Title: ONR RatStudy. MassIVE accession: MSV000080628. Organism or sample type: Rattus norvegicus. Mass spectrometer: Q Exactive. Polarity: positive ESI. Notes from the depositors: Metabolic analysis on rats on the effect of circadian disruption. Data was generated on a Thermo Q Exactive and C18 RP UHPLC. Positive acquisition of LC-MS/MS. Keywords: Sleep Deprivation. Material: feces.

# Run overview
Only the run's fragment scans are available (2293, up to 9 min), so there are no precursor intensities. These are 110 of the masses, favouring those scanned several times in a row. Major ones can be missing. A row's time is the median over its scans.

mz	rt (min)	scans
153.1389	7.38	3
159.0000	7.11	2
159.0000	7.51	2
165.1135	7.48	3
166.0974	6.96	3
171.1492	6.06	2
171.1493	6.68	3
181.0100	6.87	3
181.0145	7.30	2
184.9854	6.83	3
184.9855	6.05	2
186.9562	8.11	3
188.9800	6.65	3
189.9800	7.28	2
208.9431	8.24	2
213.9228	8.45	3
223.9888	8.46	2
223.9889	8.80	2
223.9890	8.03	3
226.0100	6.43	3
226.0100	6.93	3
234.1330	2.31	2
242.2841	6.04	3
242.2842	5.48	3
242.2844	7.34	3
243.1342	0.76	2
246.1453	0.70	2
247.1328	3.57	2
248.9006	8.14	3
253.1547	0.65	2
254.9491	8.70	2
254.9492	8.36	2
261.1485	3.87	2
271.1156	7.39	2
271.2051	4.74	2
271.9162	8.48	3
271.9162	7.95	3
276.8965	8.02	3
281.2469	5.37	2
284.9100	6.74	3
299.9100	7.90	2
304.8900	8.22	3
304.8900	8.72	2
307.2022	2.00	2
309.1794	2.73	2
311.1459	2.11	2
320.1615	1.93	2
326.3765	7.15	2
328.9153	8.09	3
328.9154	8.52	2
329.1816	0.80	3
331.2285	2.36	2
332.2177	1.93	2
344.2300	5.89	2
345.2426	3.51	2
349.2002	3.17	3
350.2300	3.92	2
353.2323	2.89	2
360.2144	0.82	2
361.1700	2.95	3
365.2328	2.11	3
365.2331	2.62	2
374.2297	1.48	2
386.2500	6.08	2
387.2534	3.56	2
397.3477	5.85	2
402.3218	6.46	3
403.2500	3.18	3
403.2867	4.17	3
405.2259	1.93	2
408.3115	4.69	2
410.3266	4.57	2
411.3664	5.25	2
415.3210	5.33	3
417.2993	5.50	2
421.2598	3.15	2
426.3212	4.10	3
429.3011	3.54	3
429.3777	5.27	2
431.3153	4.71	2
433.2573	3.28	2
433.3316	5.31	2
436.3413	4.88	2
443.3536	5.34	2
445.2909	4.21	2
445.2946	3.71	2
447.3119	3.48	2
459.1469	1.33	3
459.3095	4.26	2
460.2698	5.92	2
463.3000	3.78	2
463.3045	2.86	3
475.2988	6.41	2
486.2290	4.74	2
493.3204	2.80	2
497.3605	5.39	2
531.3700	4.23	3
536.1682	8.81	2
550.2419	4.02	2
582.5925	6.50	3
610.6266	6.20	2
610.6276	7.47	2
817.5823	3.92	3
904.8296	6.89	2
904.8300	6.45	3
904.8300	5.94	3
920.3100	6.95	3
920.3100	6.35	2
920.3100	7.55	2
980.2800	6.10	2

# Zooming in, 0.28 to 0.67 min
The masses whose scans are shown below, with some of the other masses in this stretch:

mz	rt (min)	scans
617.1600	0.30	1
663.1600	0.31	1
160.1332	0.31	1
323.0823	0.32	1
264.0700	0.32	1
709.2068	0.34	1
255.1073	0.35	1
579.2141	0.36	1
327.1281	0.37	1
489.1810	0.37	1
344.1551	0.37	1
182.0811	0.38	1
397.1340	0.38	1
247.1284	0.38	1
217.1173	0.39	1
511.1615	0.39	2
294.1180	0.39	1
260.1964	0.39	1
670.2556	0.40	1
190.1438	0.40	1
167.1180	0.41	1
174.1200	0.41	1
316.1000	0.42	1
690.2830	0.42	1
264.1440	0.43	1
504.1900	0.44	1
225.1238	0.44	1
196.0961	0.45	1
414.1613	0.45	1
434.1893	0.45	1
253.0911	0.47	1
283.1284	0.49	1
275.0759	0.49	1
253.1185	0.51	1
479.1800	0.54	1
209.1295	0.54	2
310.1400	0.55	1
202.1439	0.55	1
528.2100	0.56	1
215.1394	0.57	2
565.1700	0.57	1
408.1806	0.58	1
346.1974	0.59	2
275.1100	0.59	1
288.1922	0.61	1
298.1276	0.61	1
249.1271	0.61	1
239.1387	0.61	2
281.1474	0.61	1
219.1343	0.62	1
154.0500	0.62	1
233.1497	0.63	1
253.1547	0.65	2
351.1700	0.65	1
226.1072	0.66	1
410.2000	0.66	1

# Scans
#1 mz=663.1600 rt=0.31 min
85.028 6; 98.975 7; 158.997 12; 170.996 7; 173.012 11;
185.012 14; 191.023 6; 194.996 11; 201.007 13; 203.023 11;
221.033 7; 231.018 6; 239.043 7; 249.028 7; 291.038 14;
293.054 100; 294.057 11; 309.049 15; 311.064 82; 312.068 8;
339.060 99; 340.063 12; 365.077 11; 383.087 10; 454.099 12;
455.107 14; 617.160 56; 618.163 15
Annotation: Fragments with one fitting formula: 85.028 C4H5O2+. Candidate ion formulas, none certain: C27H37O15P2+ 0.11.

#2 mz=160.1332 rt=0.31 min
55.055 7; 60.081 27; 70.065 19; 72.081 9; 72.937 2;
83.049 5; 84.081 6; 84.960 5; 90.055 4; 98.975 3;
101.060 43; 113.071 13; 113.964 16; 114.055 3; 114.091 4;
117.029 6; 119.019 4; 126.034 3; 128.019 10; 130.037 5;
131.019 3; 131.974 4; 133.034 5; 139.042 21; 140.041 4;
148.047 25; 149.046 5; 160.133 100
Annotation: Ion formula probably C8H18NO2+. A better scan would help confirm this. Estimated probability 0.83.
Fragment ions: 55.055: C4H7+; 60.081: C3H10N+; 70.065: C4H8N+ (C4H10O2 lost); 72.081: C4H10N+ (C4H8O2 lost); 83.049: C5H7O+; 84.081: C5H10N+ (C3H8O2 lost); 90.055: C3H8NO2+ (C5H10 lost); 101.060: C5H9O2+ (C3H9N lost); 114.091: C6H12NO+ (C2H6O lost); 160.133: precursor

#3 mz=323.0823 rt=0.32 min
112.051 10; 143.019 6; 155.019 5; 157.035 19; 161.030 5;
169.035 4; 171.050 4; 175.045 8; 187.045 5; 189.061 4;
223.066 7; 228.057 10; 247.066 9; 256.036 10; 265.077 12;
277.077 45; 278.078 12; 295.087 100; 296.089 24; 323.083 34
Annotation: Neutral losses: CO to 295.087, CH2O2 to 277.077. Candidate ion formulas, none certain: C9H15N4O9+ 0.21.

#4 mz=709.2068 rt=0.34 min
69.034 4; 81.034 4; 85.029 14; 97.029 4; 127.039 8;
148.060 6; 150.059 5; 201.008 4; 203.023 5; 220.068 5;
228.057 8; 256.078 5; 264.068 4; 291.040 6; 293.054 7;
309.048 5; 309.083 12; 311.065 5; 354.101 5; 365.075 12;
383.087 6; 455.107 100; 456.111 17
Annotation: Fragments with one fitting formula: 85.029 C4H5O2+.

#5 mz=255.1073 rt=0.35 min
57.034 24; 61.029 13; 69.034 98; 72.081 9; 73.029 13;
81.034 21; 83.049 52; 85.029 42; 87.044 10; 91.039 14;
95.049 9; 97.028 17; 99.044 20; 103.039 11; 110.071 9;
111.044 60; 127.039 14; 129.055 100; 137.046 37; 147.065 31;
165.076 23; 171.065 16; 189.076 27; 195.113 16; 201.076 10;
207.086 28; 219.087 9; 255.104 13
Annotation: C9H19O8+; most likely C9H18O8 as [M+H]+. No structure assigned. Estimated probability 0.95.
Fragment ions: 57.034: C3H5O+; 61.029: C2H5O2+; 69.034: C4H5O+; 73.029: C3H5O2+; 81.034: C5H5O+; 83.049: C5H7O+; 85.029: C4H5O2+; 87.044: C4H7O2+; 91.039: C3H7O3+; 95.049: C6H7O+; 97.028: C5H5O2+; 99.044: C5H7O2+; 103.039: C4H7O3+; 111.044: C6H7O2+; 127.039: C6H7O3+; 129.055: C6H9O3+; 147.065: C6H11O4+; 165.076: C6H13O5+ (C3H6O3 lost); 171.065: C8H11O4+; 189.076: C8H13O5+; 201.076: C9H13O5+ (3 H2O lost); 207.086: C8H15O6+ (CH4O2 lost); 219.087: C9H15O6+ (2 H2O lost)
Possible structures for C9H18O8 [M+H]+ (probability): O=C(CCO)OCC(O)C(O)C(O)C(O)CO (in silico) 0.10; CC(O)C(=O)OCC(O)C(O)C(O)C(O)CO 0.07; CC(OCC(O)C(O)C(O)C(O)CO)C(=O)O 0.04; OCC(O)C(O)C1OC(CO)C(O)C(O)C1O 0.03; not listed 0.76

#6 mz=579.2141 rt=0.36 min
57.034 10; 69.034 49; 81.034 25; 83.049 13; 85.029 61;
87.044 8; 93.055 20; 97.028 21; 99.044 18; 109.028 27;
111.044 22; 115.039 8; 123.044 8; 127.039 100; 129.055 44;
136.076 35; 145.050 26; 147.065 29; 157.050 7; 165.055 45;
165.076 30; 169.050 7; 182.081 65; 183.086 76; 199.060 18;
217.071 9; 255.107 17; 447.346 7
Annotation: C21H39O18+; most likely C21H38O18 as [M+H]+. No structure assigned. Estimated probability 0.94.
Fragment ions: 57.034: C3H5O+; 69.034: C4H5O+; 81.034: C5H5O+; 83.049: C5H7O+; 85.029: C4H5O2+; 87.044: C4H7O2+; 93.055: C3H9O3+; 97.028: C5H5O2+; 99.044: C5H7O2+; 109.028: C6H5O2+; 111.044: C6H7O2+; 115.039: C5H7O3+; 123.044: C7H7O2+; 127.039: C6H7O3+; 129.055: C6H9O3+; 145.050: C6H9O4+; 147.065: C6H11O4+; 157.050: C7H9O4+; 165.055: C9H9O3+; 165.076: C6H13O5+; 169.050: C8H9O4+; 183.086: C6H15O6+; 199.060: C9H11O5+; 217.071: C9H13O6+; 255.107: C9H19O8+

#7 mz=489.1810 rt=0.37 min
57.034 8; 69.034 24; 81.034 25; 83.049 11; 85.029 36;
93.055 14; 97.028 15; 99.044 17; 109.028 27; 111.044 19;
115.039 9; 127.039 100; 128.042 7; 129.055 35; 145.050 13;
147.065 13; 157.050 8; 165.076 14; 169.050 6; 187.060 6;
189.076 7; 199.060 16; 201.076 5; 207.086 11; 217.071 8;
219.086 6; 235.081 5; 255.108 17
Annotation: C18H33O15+; most likely C18H32O15 as [M+H]+. No structure assigned. Estimated probability 0.95.
Fragment ions: 57.034: C3H5O+; 69.034: C4H5O+; 81.034: C5H5O+; 83.049: C5H7O+; 85.029: C4H5O2+; 93.055: C3H9O3+; 97.028: C5H5O2+; 99.044: C5H7O2+; 109.028: C6H5O2+; 111.044: C6H7O2+; 115.039: C5H7O3+; 127.039: C6H7O3+; 129.055: C6H9O3+; 145.050: C6H9O4+; 147.065: C6H11O4+; 157.050: C7H9O4+; 165.076: C6H13O5+; 169.050: C8H9O4+; 187.060: C8H11O5+; 189.076: C8H13O5+; 199.060: C9H11O5+; 201.076: C9H13O5+; 207.086: C8H15O6+; 217.071: C9H13O6+; 219.086: C9H15O6+; 235.081: C9H15O7+; 255.108: C9H19O8+

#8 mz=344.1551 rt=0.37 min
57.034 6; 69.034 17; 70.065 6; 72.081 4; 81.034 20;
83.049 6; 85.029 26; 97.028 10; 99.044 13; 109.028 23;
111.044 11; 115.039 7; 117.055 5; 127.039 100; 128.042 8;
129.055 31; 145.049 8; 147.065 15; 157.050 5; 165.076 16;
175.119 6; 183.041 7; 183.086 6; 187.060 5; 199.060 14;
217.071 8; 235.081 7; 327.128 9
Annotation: C12H26NO10+; most likely C12H22O10 as [M+NH4]+. No structure assigned. Estimated probability 0.98.
Fragment ions: 57.034: C3H5O+; 69.034: C4H5O+; 81.034: C5H5O+; 83.049: C5H7O+; 85.029: C4H5O2+; 97.028: C5H5O2+; 99.044: C5H7O2+; 109.028: C6H5O2+; 111.044: C6H7O2+; 115.039: C5H7O3+; 117.055: C5H9O3+; 127.039: C6H7O3+; 129.055: C6H9O3+; 145.049: C6H9O4+; 147.065: C6H11O4+; 157.050: C7H9O4+; 165.076: C6H13O5+; 183.086: C6H15O6+; 187.060: C8H11O5+; 199.060: C9H11O5+; 217.071: C9H13O6+; 235.081: C9H15O7+; 327.128: C12H23O10+ (NH3 lost)

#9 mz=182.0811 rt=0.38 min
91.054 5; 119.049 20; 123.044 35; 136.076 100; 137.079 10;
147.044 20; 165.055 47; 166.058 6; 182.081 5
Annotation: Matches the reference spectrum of Tyrosine. Formula C9H11NO3, ion [M+H]+, structure NC(Cc1ccc(O)cc1)C(=O)O. Class: Organic acids and derivatives > Carboxylic acids and derivatives.
Fragment ions: 91.054: C7H7+ (C2H5NO3 lost); 119.049: C8H7O+ (CH5NO2 lost); 123.044: C7H7O2+ (C2H5NO lost); 136.076: C8H10NO+ (CH2O2 lost); 147.044: C9H7O2+ (H2O + NH3 lost); 165.055: C9H9O3+ (NH3 lost); 182.081: precursor

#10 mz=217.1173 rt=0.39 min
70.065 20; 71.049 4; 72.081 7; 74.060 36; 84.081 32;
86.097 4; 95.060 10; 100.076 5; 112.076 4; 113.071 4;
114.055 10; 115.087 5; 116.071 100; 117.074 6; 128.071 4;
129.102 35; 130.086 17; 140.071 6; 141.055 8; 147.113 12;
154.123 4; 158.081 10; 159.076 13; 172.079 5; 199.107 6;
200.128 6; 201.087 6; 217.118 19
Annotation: C9H17N2O4+; most likely C9H16N2O4 as [M+H]+. No structure assigned. Estimated probability 0.94.
Fragment ions: 70.065: C4H8N+; 71.049: C4H7O+; 72.081: C4H10N+; 74.060: C3H8NO+; 84.081: C5H10N+; 86.097: C5H12N+; 95.060: C5H7N2+; 100.076: C5H10NO+; 112.076: C6H10NO+; 113.071: C5H9N2O+; 114.055: C5H8NO2+; 115.087: C5H11N2O+; 116.071: C5H10NO2+; 128.071: C6H10NO2+ (C3H7NO2 lost); 129.102: C6H13N2O+ (C3H4O3 lost); 130.086: C6H12NO2+ (C3H5NO2 lost); 140.071: C7H10NO2+ (C2H7NO2 lost); 141.055: C7H9O3+ (C2H8N2O lost); 147.113: C6H15N2O2+ (C3H2O2 lost); 158.081: C7H12NO3+ (C2H5NO lost); 159.076: C6H11N2O3+ (C3H6O lost); 199.107: C9H15N2O3+ (H2O lost); 201.087: C8H13N2O4+ (CH4 lost); 217.118: precursor
Possible structures for C9H16N2O4 [M+H]+ (probability): H-thr-pro-oh, CC(O)C(N)C(=O)N1CCCC1C(=O)O 0.45; not listed 0.55

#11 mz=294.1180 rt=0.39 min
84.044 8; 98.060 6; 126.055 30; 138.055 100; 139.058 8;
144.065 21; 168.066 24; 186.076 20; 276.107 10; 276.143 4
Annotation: [M+H]+, C11H19NO8, C1(O)OC(CO)C(O)C(OC(C)C(=O)O)C1NC(C)=O, N-Acetylmuramic Acid [level 2]. (Organic oxygen compounds / Organooxygen compounds).
Fragment ions: 84.044: C4H6NO+; 98.060: C5H8NO+; 126.055: C6H8NO2+; 138.055: C7H8NO2+; 144.065: C6H10NO3+; 168.066: C8H10NO3+; 186.076: C8H12NO4+; 276.107: C11H18NO7+ (H2O lost)

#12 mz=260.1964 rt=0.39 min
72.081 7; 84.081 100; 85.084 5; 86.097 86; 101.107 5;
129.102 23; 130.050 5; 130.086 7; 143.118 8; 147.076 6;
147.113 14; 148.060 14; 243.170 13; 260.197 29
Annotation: C12H26N3O3+; most likely C12H25N3O3 as [M+H]+. No structure assigned. Estimated probability 0.98. Likely class: Carboxylic acids and derivatives.
Fragment ions: 72.081: C4H10N+; 84.081: C5H10N+; 86.097: C5H12N+; 101.107: C5H13N2+; 129.102: C6H13N2O+; 130.050: C5H8NO3+; 130.086: C6H12NO2+; 143.118: C7H15N2O+; 147.076: C5H11N2O3+; 147.113: C6H15N2O2+; 243.170: C12H23N2O3+ (NH3 lost); 260.197: precursor
Possible structures for C12H25N3O3 [M+H]+ (probability): isoleucyl-lysine, CCC(C)C(N)C(=O)NC(CCCCN)C(=O)O 0.17; leucyllysine, CC(C)CC(N)C(=O)NC(CCCCN)C(=O)O 0.10; H-Lys-Leu-OH, CC(C)CC(NC(=O)C(N)CCCCN)C(=O)O 0.04; Lysyl-Isoleucine, CCC(C)C(NC(=O)C(N)CCCCN)C(=O)O 0.04; not listed 0.65

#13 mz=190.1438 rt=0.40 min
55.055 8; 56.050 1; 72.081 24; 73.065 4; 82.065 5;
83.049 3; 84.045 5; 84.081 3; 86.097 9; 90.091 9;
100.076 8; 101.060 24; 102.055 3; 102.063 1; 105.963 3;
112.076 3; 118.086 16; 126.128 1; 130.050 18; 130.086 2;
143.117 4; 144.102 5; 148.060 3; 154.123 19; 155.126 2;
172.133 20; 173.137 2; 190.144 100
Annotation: C9H20NO3+; most likely C9H19NO3 as [M+H]+. No structure assigned. Estimated probability 0.87.
Fragment ions: 55.055: C4H7+; 56.050: C3H6N+; 72.081: C4H10N+; 73.065: C4H9O+; 82.065: C5H8N+; 83.049: C5H7O+; 84.045: C4H6NO+; 84.081: C5H10N+; 86.097: C5H12N+; 90.091: C4H12NO+; 100.076: C5H10NO+ (C4H10O2 lost); 101.060: C5H9O2+ (C4H11NO lost); 102.055: C4H8NO2+ (C5H12O lost); 112.076: C6H10NO+; 118.086: C5H12NO2+ (C4H8O lost); 126.128: C8H16N+ (CH2O2 + H2O lost); 130.086: C6H12NO2+ (C3H8O lost); 144.102: C7H14NO2+ (C2H6O lost); 154.123: C9H16NO+ (2 H2O lost); 172.133: C9H18NO2+ (H2O lost); 190.144: precursor

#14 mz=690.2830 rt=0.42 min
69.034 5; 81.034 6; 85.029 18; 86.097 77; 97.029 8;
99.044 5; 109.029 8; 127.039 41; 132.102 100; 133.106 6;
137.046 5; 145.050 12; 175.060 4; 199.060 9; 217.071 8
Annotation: Fragments with one fitting formula: 86.097 C5H12N+, 85.029 C4H5O2+.

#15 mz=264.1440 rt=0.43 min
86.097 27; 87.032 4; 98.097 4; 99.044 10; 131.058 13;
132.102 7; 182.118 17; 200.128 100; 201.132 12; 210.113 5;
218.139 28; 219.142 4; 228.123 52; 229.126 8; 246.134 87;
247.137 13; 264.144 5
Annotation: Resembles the [M+H]+ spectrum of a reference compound (CC(C)CC(NC(C=O)C(O)C(O)C(O)CO)C(=O)O, m/z 294.1547); the precursor differs by -CH2O. Ion C11H22NO6+, neutral C11H21NO6. The scaffold is a hypothesis.
Fragment ions: 86.097: C5H12N+; 98.097: C6H12N+; 99.044: C5H7O2+; 132.102: C6H14NO2+; 182.118: C10H16NO2+; 200.128: C10H18NO3+ (CH2O2 + H2O lost); 210.113: C11H16NO3+ (3 H2O lost); 218.139: C10H20NO4+ (CH2O2 lost); 228.123: C11H18NO4+ (2 H2O lost); 246.134: C11H20NO5+ (H2O lost); 264.144: precursor

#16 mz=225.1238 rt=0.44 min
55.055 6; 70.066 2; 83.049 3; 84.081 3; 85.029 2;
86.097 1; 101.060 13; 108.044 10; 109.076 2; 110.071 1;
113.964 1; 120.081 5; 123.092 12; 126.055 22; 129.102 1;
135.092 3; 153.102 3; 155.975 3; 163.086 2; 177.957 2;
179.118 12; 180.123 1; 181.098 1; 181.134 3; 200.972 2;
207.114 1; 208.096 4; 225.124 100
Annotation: C11H17N2O3+; most likely C11H16N2O3 as [M+H]+. No structure assigned. Estimated probability 0.74.
Fragment ions: 55.055: C4H7+; 70.066: C4H8N+; 83.049: C5H7O+; 84.081: C5H10N+; 85.029: C4H5O2+; 86.097: C5H12N+; 101.060: C5H9O2+; 108.044: C6H6NO+; 109.076: C6H9N2+; 120.081: C8H10N+; 123.092: C7H11N2+; 126.055: C6H8NO2+ (C5H9NO lost); 129.102: C6H13N2O+ (C5H4O2 lost); 135.092: C8H11N2+ (C3H6O3 lost); 153.102: C8H13N2O+ (C3H4O2 lost); 163.086: C9H11N2O+ (C2H6O2 lost); 179.118: C10H15N2O+ (CH2O2 lost); 181.098: C9H13N2O2+ (C2H4O lost); 181.134: C10H17N2O+ (CO2 lost); 207.114: C11H15N2O2+ (H2O lost); 208.096: C11H14NO3+ (NH3 lost); 225.124: precursor

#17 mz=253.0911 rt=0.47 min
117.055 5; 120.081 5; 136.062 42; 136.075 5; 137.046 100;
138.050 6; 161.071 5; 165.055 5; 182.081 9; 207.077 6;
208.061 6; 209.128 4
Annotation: Likely Deoxyinosine, O=c1[nH]cnc2c1ncn2C1CC(O)C(CO)O1 (C10H12N4O4, [M+H]+). Estimated probability 0.71. Likely class: Purine nucleosides.
Fragment ions: 117.055: C5H9O3+ (piece *C1CC(O)C(CO)O1); 120.081: C8H10N+; 136.075: C8H10NO+; 137.046: C5H5N4O+ (piece *n1cnc2c(=O)[nH]cnc21); 161.071: C9H9N2O+ (CH4N2O3 lost); 182.081: C9H12NO3+ (CHN3O lost)
Possible structures for C10H12N4O4 [M+H]+ (probability): Deoxyinosine, O=c1[nH]cnc2c1ncn2C1CC(O)C(CO)O1 0.71; not listed 0.29

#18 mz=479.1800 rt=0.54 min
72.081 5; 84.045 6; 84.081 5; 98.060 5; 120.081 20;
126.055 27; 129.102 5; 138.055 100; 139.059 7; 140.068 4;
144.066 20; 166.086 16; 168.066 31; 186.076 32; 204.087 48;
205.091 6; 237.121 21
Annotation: Fragments with one fitting formula: 144.066 C6H10NO3+, 120.081 C8H10N+, 84.081 C5H10N+, 84.045 C4H6NO+.

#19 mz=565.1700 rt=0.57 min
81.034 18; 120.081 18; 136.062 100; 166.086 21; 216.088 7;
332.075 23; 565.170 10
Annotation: C20H26N10O8P+; most likely C20H25N10O8P as [M+H]+. No structure assigned. Estimated probability 0.94. Likely class: Purine nucleotides.
Fragment ions: 81.034: C5H5O+; 120.081: C8H10N+; 136.062: C5H6N5+; 565.170: precursor
Possible structures for C20H25N10O8P [M+H]+ (probability): dApdA, Nc1ncnc2c1ncn2C1CC(O)C(COP(=O)(O)OC2CC(n3cnc4c(N)ncnc43)OC2CO)O1 0.26; Nc1ncnc2c1ncn2C1CC(O)C(COP(=O)(O)OCC2OC(n3cnc4c(N)ncnc43)CC2O)O1 0.19; not listed 0.55

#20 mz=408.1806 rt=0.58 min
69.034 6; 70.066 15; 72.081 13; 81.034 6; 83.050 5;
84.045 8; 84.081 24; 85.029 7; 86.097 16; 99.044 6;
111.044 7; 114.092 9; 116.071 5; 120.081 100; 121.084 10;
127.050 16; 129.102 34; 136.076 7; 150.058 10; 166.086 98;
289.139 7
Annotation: Fragments with one fitting formula: 120.081 C8H10N+, 116.071 C5H10NO2+, 86.097 C5H12N+, 85.029 C4H5O2+, 84.081 C5H10N+, 84.045 C4H6NO+, 72.081 C4H10N+, 70.066 C4H8N+.

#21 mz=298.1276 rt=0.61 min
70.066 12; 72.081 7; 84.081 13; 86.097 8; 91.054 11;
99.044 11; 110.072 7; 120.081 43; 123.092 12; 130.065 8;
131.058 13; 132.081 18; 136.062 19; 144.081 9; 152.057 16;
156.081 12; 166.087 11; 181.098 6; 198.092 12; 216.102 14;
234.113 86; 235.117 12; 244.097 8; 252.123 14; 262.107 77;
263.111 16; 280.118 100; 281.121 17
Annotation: C14H20NO6+; most likely C14H19NO6 as [M+H]+. No structure assigned. Estimated probability 0.94. Likely class: Carboxylic acids and derivatives.
Fragment ions: 70.066: C4H8N+; 72.081: C4H10N+; 84.081: C5H10N+; 86.097: C5H12N+; 91.054: C7H7+; 99.044: C5H7O2+; 120.081: C8H10N+; 130.065: C9H8N+; 132.081: C9H10N+; 144.081: C10H10N+; 156.081: C11H10N+; 166.087: C9H12NO2+; 198.092: C13H12NO+; 216.102: C13H14NO2+; 234.113: C13H16NO3+ (CH2O2 + H2O lost); 244.097: C14H14NO3+ (3 H2O lost); 252.123: C13H18NO4+ (CH2O2 lost); 262.107: C14H16NO4+ (2 H2O lost); 280.118: C14H18NO5+ (H2O lost)
Possible structures for C14H19NO6 [M+H]+ (probability): O=C(O)C(Cc1ccccc1)NCC1(O)OCC(O)C1O 0.24; O=C(O)C(Cc1ccccc1)NCC(=O)C(O)C(O)CO 0.19; not listed 0.57

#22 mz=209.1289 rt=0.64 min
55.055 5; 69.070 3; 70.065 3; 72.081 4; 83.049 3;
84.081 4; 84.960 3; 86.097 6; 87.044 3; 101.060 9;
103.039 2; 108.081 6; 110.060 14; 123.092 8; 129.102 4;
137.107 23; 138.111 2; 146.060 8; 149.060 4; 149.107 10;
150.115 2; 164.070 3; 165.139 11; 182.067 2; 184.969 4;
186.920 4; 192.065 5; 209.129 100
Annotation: Ion formula probably C11H17N2O2+. Estimated probability 0.78.
Fragment ions: 55.055: C4H7+; 69.070: C5H9+; 70.065: C4H8N+; 72.081: C4H10N+; 83.049: C5H7O+; 84.081: C5H10N+; 86.097: C5H12N+; 87.044: C4H7O2+; 101.060: C5H9O2+; 108.081: C7H10N+; 110.060: C6H8NO+ (C5H9NO lost); 123.092: C7H11N2+ (C4H6O2 lost); 129.102: C6H13N2O+ (C5H4O lost); 137.107: C8H13N2+ (C3H4O2 lost); 146.060: C9H8NO+; 149.060: C9H9O2+ (C2H8N2 lost); 149.107: C9H13N2+ (C2H4O2 lost); 164.070: C9H10NO2+ (C2H7N lost); 165.139: C10H17N2+ (CO2 lost); 209.129: precursor

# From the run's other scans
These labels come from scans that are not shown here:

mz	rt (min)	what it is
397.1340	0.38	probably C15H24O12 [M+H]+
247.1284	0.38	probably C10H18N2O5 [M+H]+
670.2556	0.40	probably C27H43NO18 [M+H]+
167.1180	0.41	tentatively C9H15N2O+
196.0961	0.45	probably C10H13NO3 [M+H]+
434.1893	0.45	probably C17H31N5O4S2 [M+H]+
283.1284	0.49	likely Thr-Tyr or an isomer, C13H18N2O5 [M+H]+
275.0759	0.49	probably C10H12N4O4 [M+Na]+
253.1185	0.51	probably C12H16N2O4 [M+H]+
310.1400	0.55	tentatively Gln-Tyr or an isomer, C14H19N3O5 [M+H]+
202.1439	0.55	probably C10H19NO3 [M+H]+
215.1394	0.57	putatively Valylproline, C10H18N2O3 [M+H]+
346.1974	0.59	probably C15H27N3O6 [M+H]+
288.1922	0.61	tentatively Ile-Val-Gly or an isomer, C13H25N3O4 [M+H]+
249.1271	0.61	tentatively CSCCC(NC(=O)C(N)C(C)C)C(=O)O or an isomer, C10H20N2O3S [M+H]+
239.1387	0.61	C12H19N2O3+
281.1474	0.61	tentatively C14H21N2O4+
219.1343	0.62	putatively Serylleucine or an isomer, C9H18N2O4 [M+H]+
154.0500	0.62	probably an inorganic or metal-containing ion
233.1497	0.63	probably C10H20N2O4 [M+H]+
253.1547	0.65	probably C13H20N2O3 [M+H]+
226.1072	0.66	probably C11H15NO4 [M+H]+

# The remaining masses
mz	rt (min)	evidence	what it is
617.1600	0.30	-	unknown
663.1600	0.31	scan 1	unknown
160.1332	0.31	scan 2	tentatively C8H18NO2+
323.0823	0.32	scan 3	unknown
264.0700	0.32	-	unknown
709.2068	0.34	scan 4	unknown
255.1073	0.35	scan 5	probably C9H18O8 [M+H]+
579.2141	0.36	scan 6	probably C21H38O18 [M+H]+
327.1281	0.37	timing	probably [M+H]+ of the molecule that gives 344.1551 (C12H22O10)
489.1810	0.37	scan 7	probably C18H32O15 [M+H]+
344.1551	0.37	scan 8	probably C12H22O10 [M+NH4]+
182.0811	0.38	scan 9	putatively Tyrosine, C9H11NO3 [M+H]+
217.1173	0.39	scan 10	probably C9H16N2O4 [M+H]+
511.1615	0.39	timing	probably [M+Na]+ of the molecule that gives 489.1810 (C18H32O15)
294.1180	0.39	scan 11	putatively N-Acetylmuramic Acid, C11H19NO8 [M+H]+
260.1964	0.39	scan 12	probably C12H25N3O3 [M+H]+
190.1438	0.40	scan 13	probably C9H19NO3 [M+H]+
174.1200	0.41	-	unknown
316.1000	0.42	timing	probably [M+Na]+ of the molecule that gives 294.1180 (putatively N-Acetylmuramic Acid)
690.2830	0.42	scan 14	unknown
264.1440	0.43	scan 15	probably C11H21NO6 [M+H]+
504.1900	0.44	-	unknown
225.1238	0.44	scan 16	probably C11H16N2O3 [M+H]+
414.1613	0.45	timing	probably [M+NH4]+ of the molecule that gives 397.1340 (C15H24O12)
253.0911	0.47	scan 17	likely Deoxyinosine, C10H12N4O4 [M+H]+
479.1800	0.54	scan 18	unknown
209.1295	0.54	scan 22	tentatively C11H17N2O2+
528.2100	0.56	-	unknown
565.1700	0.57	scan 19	probably C20H25N10O8P [M+H]+
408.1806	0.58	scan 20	unknown
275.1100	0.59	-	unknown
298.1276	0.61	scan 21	probably C14H19NO6 [M+H]+
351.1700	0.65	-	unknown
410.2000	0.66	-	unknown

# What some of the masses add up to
- At 0.37 min, 2 masses probably come from one molecule, C18H32O15: 489.1810 [M+H]+ and 511.1615 [M+Na]+.
- At 0.37 min, 2 masses probably come from one molecule, C12H22O10: 344.1551 [M+NH4]+ and 327.1281 [M+H]+.
- At 0.38 min, 2 masses probably come from one molecule, C15H24O12: 397.1340 [M+H]+ and 414.1613 [M+NH4]+.
- At 0.39 min, 2 masses probably come from one molecule, putatively N-Acetylmuramic Acid (C11H19NO8): 294.1180 [M+H]+ and 316.1000 [M+Na]+.